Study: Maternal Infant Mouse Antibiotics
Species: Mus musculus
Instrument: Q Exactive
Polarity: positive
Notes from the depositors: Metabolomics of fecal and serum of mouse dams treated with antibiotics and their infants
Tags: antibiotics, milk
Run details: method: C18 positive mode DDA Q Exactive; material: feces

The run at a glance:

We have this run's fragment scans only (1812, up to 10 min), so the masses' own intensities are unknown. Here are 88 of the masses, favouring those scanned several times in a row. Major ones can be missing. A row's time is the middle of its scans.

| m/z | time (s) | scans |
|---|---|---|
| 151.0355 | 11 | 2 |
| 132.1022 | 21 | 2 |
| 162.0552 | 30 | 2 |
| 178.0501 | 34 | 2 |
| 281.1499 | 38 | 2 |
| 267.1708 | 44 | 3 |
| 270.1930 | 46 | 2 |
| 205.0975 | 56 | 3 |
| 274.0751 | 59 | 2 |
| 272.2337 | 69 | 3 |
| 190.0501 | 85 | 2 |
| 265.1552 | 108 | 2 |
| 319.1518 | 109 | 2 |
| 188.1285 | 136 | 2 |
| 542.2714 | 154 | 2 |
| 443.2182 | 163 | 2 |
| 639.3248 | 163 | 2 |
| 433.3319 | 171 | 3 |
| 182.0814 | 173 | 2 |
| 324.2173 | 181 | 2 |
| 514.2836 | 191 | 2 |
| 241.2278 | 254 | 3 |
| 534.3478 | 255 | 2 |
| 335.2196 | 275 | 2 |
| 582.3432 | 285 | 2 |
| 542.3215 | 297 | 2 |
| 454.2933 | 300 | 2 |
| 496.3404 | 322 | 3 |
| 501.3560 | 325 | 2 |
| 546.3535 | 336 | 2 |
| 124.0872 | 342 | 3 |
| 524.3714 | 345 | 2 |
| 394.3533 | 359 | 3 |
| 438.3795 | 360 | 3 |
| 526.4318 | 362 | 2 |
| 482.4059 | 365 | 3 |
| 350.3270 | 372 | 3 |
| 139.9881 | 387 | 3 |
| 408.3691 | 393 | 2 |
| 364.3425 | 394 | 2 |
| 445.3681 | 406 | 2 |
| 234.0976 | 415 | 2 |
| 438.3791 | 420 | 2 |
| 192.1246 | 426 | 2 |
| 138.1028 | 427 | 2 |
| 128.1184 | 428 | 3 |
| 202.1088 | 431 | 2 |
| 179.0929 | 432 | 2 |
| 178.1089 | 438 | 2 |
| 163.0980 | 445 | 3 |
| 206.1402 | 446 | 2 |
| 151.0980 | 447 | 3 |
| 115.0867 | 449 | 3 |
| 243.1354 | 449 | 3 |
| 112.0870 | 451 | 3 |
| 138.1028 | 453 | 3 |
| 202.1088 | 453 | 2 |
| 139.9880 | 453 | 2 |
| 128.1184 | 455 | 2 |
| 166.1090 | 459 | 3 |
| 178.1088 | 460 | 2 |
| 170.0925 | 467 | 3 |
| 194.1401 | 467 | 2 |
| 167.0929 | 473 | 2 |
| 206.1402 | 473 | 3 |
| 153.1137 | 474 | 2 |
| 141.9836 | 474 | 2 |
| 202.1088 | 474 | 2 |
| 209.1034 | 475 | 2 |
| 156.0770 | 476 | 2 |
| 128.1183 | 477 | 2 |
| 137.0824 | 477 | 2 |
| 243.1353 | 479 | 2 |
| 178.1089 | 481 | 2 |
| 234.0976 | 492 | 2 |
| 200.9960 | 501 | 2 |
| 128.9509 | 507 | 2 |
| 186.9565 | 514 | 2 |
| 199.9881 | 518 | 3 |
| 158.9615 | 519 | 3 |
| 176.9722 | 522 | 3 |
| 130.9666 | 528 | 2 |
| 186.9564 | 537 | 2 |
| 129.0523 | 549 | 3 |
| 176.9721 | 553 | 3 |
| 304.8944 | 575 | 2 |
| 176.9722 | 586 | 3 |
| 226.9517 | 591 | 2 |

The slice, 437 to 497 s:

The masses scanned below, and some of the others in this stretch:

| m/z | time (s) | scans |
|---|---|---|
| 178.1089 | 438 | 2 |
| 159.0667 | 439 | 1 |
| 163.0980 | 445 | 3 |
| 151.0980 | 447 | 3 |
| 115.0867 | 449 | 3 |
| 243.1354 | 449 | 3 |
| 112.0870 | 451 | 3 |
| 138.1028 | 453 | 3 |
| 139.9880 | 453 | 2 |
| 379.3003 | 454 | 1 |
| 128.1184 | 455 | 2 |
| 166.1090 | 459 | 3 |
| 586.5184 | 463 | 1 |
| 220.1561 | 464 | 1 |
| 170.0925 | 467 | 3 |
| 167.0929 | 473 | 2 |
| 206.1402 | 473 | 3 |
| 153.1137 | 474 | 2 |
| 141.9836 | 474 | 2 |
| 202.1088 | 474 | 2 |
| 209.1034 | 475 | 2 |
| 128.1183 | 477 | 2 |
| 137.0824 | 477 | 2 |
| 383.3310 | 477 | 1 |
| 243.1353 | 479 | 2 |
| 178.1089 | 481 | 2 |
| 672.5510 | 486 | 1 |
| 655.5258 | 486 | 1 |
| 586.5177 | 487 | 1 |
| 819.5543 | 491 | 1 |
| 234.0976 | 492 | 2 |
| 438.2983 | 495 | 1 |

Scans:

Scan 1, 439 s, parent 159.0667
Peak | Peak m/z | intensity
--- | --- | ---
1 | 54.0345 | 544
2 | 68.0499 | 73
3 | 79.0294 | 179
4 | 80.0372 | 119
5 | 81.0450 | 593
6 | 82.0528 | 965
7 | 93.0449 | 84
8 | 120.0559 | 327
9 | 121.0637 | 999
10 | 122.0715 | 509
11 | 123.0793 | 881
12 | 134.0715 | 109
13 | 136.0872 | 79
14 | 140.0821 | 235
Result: By mass alone: 81.0450 C4H5N2+, 79.0294 C4H3N2+. No formula scored well. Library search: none.

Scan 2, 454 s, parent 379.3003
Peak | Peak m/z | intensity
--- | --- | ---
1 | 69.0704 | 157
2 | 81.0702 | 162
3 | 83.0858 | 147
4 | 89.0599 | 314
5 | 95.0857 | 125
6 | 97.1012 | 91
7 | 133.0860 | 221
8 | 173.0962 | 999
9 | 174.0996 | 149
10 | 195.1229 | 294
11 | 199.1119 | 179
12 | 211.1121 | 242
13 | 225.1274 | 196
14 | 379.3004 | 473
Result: By mass alone: 133.0860 C6H13O3+, 97.1012 C7H13+, 95.0857 C7H11+, 89.0599 C4H9O2+, 83.0858 C6H11+, 81.0702 C6H9+, 69.0704 C5H9+. Possible markers: 133.0860 (polyethylene glycol unit), 89.0599 (polyethylene glycol unit). No formula scored well. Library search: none.

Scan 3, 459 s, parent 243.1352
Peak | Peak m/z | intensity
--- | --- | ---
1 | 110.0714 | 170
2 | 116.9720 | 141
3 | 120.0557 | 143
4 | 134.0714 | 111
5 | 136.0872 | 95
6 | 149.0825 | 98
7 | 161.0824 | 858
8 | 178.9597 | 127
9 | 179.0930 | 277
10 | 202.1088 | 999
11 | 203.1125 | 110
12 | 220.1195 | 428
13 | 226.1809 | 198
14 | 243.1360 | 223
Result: Ion formula C12H15N6+; adduct and structure open. This ion alone may not settle the call.
Fragment ions: 243.1360 precursor; 202.1088 C10H12N5+ loss of C2H3N; 161.0824 C8H9N4+ loss of C4H6N2; 149.0825 C7H9N4+ loss of C5H6N2; 136.0872 C7H10N3+ loss of C5H5N3; 134.0714 C7H8N3+ loss of C5H7N3; 120.0557 C6H6N3+ loss of C6H9N3; 110.0714 C5H8N3+ loss of C7H7N3

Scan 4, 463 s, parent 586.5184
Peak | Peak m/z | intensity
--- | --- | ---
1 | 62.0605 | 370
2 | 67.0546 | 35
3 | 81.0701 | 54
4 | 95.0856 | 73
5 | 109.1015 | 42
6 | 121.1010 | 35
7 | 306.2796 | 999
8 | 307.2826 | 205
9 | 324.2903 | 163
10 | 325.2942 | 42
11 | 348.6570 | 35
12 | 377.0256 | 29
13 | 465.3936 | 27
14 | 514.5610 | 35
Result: Likely formula C38H67NO3 ([M+H]+, ion C38H68NO3+). Likely class: Fatty Acyls.
Chance of each structure for C38H67NO3 [M+H]+: CCCCCC=CCC=CCCCCCCCC(=O)NCCOC(=O)CCCCCCCC=CCC=CCCCCC (in silico) 17%; CCCCCC=CCC=CCCCCCCCC(=O)N(CCO)C(=O)CCCCCCCC=CCC=CCCCCC 14%; none of these 69%
Fragment ions: 324.2903 C20H38NO2+; 306.2796 C20H36NO+; 109.1015 C8H13+; 95.0856 C7H11+; 81.0701 C6H9+; 62.0605 C2H8NO+

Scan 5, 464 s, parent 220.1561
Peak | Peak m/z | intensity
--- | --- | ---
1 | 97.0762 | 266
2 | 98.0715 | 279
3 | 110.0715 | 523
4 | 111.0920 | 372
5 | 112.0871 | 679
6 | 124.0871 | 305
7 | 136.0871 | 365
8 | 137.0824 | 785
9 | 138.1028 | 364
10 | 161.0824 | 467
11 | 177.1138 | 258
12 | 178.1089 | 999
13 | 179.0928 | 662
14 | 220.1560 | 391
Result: Best ion formula, uncertain: C11H18N5+.
Fragment ions: 220.1560 precursor; 178.1089 C8H12N5+ loss of C3H6; 161.0824 C8H9N4+ loss of C3H9N; 138.1028 C7H12N3+ loss of C4H6N2; 137.0824 C6H9N4+ loss of C5H9N; 136.0871 C7H10N3+ loss of C4H8N2; 124.0871 C6H10N3+ loss of C5H8N2; 112.0871 C5H10N3+ loss of C6H8N2; 111.0920 C6H11N2+ loss of C5H7N3; 110.0715 C5H8N3+ loss of C6H10N2; 98.0715 C4H8N3+ loss of C7H10N2; 97.0762 C5H9N2+ loss of C6H9N3

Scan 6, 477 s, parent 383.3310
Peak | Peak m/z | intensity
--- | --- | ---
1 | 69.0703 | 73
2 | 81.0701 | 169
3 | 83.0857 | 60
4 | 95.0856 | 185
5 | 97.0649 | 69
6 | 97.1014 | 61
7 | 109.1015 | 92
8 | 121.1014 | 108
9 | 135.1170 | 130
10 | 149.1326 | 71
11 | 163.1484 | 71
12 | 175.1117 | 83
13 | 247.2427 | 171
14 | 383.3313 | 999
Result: Likely formula C27H42O ([M+H]+, ion C27H43O+). Likely class: Steroids and steroid derivatives.
Fragment ions: 383.3313 precursor; 247.2427 C18H31+ loss of C9H12O; 175.1117 C12H15O+; 163.1484 C12H19+; 149.1326 C11H17+; 135.1170 C10H15+; 121.1014 C9H13+; 109.1015 C8H13+; 97.1014 C7H13+; 97.0649 C6H9O+; 95.0856 C7H11+; 83.0857 C6H11+; 81.0701 C6H9+; 69.0703 C5H9+

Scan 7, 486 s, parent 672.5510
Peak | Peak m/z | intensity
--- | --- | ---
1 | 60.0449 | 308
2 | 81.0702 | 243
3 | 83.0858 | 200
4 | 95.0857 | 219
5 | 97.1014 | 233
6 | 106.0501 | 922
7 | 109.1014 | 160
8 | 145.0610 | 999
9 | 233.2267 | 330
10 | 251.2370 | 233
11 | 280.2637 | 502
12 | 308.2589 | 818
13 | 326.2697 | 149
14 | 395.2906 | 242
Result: [M+NH4]+ of C37H70N2O7; a weak lead is CC(C)CCCCCCCCCCCC(=O)OC(CCCCCCCCCCCC(C)C)CC(=O)NCC(=O)NC(CO)C(=O)O or something close to it. Likely class: Carboxylic acids and derivatives.
Chance of each structure for C37H70N2O7 [M+NH4]+: CC(C)CCCCCCCCCCCC(=O)OC(CCCCCCCCCCCC(C)C)CC(=O)NCC(=O)NC(CO)C(=O)O 10%; none of these 90%
Fragment ions: 326.2697 C19H36NO3+; 308.2589 C19H34NO2+; 280.2637 C18H34NO+; 251.2370 C17H31O+; 233.2267 C17H29+; 145.0610 C5H9N2O3+; 109.1014 C8H13+; 106.0501 C3H8NO3+; 97.1014 C7H13+; 95.0857 C7H11+; 83.0858 C6H11+; 81.0702 C6H9+; 60.0449 C2H6NO+

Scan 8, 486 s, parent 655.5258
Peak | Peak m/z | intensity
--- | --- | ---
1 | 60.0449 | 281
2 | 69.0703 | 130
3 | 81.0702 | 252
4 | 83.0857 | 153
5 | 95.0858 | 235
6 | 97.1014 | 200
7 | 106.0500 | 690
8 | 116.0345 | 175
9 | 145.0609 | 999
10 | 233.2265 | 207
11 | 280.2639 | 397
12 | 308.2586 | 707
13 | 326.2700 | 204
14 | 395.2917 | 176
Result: Appears at about the same time as scan 7, and together they fit one molecule, C37H70N2O7, as [M+NH4]+ there and [M+H]+ here. The ion is then C37H71N2O7+.
Fragment ions: 395.2917 C22H39N2O4+; 326.2700 C19H36NO3+; 308.2586 C19H34NO2+; 280.2639 C18H34NO+; 233.2265 C17H29+; 145.0609 C5H9N2O3+; 116.0345 C4H6NO3+; 106.0500 C3H8NO3+; 97.1014 C7H13+; 95.0858 C7H11+; 83.0857 C6H11+; 81.0702 C6H9+; 69.0703 C5H9+; 60.0449 C2H6NO+

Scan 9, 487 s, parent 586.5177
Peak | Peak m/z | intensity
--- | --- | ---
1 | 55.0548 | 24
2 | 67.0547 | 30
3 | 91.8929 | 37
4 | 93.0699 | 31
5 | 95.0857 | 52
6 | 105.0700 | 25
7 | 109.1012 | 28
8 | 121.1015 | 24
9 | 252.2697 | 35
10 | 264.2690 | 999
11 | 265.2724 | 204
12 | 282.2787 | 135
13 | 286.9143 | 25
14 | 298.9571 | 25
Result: Likely formula C38H67NO3 ([M+H]+, ion C38H68NO3+).
Fragment ions: 282.2787 C18H36NO+; 264.2690 C18H34N+; 95.0857 C7H11+

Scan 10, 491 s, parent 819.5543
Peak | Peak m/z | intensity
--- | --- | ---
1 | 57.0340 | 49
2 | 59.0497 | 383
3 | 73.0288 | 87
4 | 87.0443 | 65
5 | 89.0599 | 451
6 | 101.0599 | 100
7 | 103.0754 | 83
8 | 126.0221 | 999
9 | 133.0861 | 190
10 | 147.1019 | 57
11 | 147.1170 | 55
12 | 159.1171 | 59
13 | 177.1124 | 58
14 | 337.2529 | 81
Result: By mass alone: 159.1171 C12H15+, 147.1170 C11H15+, 147.1019 C7H15O3+, 133.0861 C6H13O3+, 103.0754 C5H11O2+, 101.0599 C5H9O2+, 89.0599 C4H9O2+, 87.0443 C4H7O2+, 73.0288 C3H5O2+, 59.0497 C3H7O+. Possible markers: 133.0861 (polyethylene glycol unit), 89.0599 (polyethylene glycol unit). No formula scored well. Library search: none.

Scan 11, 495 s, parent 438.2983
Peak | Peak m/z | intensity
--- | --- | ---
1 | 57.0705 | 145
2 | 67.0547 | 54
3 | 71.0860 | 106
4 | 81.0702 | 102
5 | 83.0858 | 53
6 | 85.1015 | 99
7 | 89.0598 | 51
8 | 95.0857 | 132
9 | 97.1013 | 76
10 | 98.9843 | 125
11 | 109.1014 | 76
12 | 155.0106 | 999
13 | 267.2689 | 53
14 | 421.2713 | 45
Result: Ion formula C21H45NO6P+; adduct and structure open.
Chance of each structure for C21H41O6P [M+NH4]+: CPA(18:0/0:0), CCCCCCCCCCCCCCCCCC(=O)OCC1COP(=O)(O)O1 45%; CCCCCCCC=CCCCCCCCCC1OCC(COP(=O)(O)O)O1 3%; none of these 52%
Fragment ions: 421.2713 C21H42O6P+ loss of NH3; 267.2689 C18H35O+ loss of C3H10NO5P; 155.0106 C3H8O5P+; 109.1014 C8H13+; 98.9843 H4O4P+; 97.1013 C7H13+; 95.0857 C7H11+; 85.1015 C6H13+; 83.0858 C6H11+; 81.0702 C6H9+; 71.0860 C5H11+; 67.0547 C5H7+; 57.0705 C4H9+

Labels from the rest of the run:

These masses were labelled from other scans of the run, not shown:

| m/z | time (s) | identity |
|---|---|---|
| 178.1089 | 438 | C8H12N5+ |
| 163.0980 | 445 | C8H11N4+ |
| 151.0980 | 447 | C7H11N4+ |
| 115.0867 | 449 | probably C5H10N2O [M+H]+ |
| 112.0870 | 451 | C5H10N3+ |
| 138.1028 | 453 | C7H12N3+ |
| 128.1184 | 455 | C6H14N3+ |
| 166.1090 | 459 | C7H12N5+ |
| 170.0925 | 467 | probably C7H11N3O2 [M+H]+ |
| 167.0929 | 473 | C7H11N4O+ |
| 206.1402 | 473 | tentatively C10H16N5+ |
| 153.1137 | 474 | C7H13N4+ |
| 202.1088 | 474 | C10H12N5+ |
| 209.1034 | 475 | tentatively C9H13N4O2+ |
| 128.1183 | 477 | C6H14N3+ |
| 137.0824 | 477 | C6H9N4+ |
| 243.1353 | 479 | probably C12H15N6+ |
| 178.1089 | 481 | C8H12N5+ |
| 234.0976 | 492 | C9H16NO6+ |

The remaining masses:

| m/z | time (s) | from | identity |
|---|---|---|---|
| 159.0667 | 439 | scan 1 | not assigned |
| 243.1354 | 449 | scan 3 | probably C12H15N6+ |
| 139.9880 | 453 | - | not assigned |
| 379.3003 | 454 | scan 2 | not assigned |
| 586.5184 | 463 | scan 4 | probably C38H67NO3 [M+H]+ |
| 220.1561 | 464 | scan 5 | tentatively C11H18N5+ |
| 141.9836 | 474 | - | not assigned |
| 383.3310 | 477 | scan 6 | probably C27H42O [M+H]+ |
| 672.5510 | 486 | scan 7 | tentatively CC(C)CCCCCCCCCCCC(=O)OC(CCCCCCCCCCCC(C)C)CC(=O)NCC(=O)NC(CO)C(=O)O or an isomer, C37H70N2O7 [M+NH4]+ |
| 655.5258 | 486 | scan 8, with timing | probably [M+H]+ of the molecule that gives 672.5510 (C37H70N2O7) |
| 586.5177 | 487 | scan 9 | probably C38H67NO3 [M+H]+ |
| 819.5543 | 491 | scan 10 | not assigned |
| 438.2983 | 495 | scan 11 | C21H45NO6P+ |

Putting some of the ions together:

- At 486 s, 2 masses probably come from one molecule, tentatively CC(C)CCCCCCCCCCCC(=O)OC(CCCCCCCCCCCC(C)C)CC(=O)NCC(=O)NC(CO)C(=O)O or an isomer (C37H70N2O7): 672.5510 [M+NH4]+ and 655.5258 [M+H]+.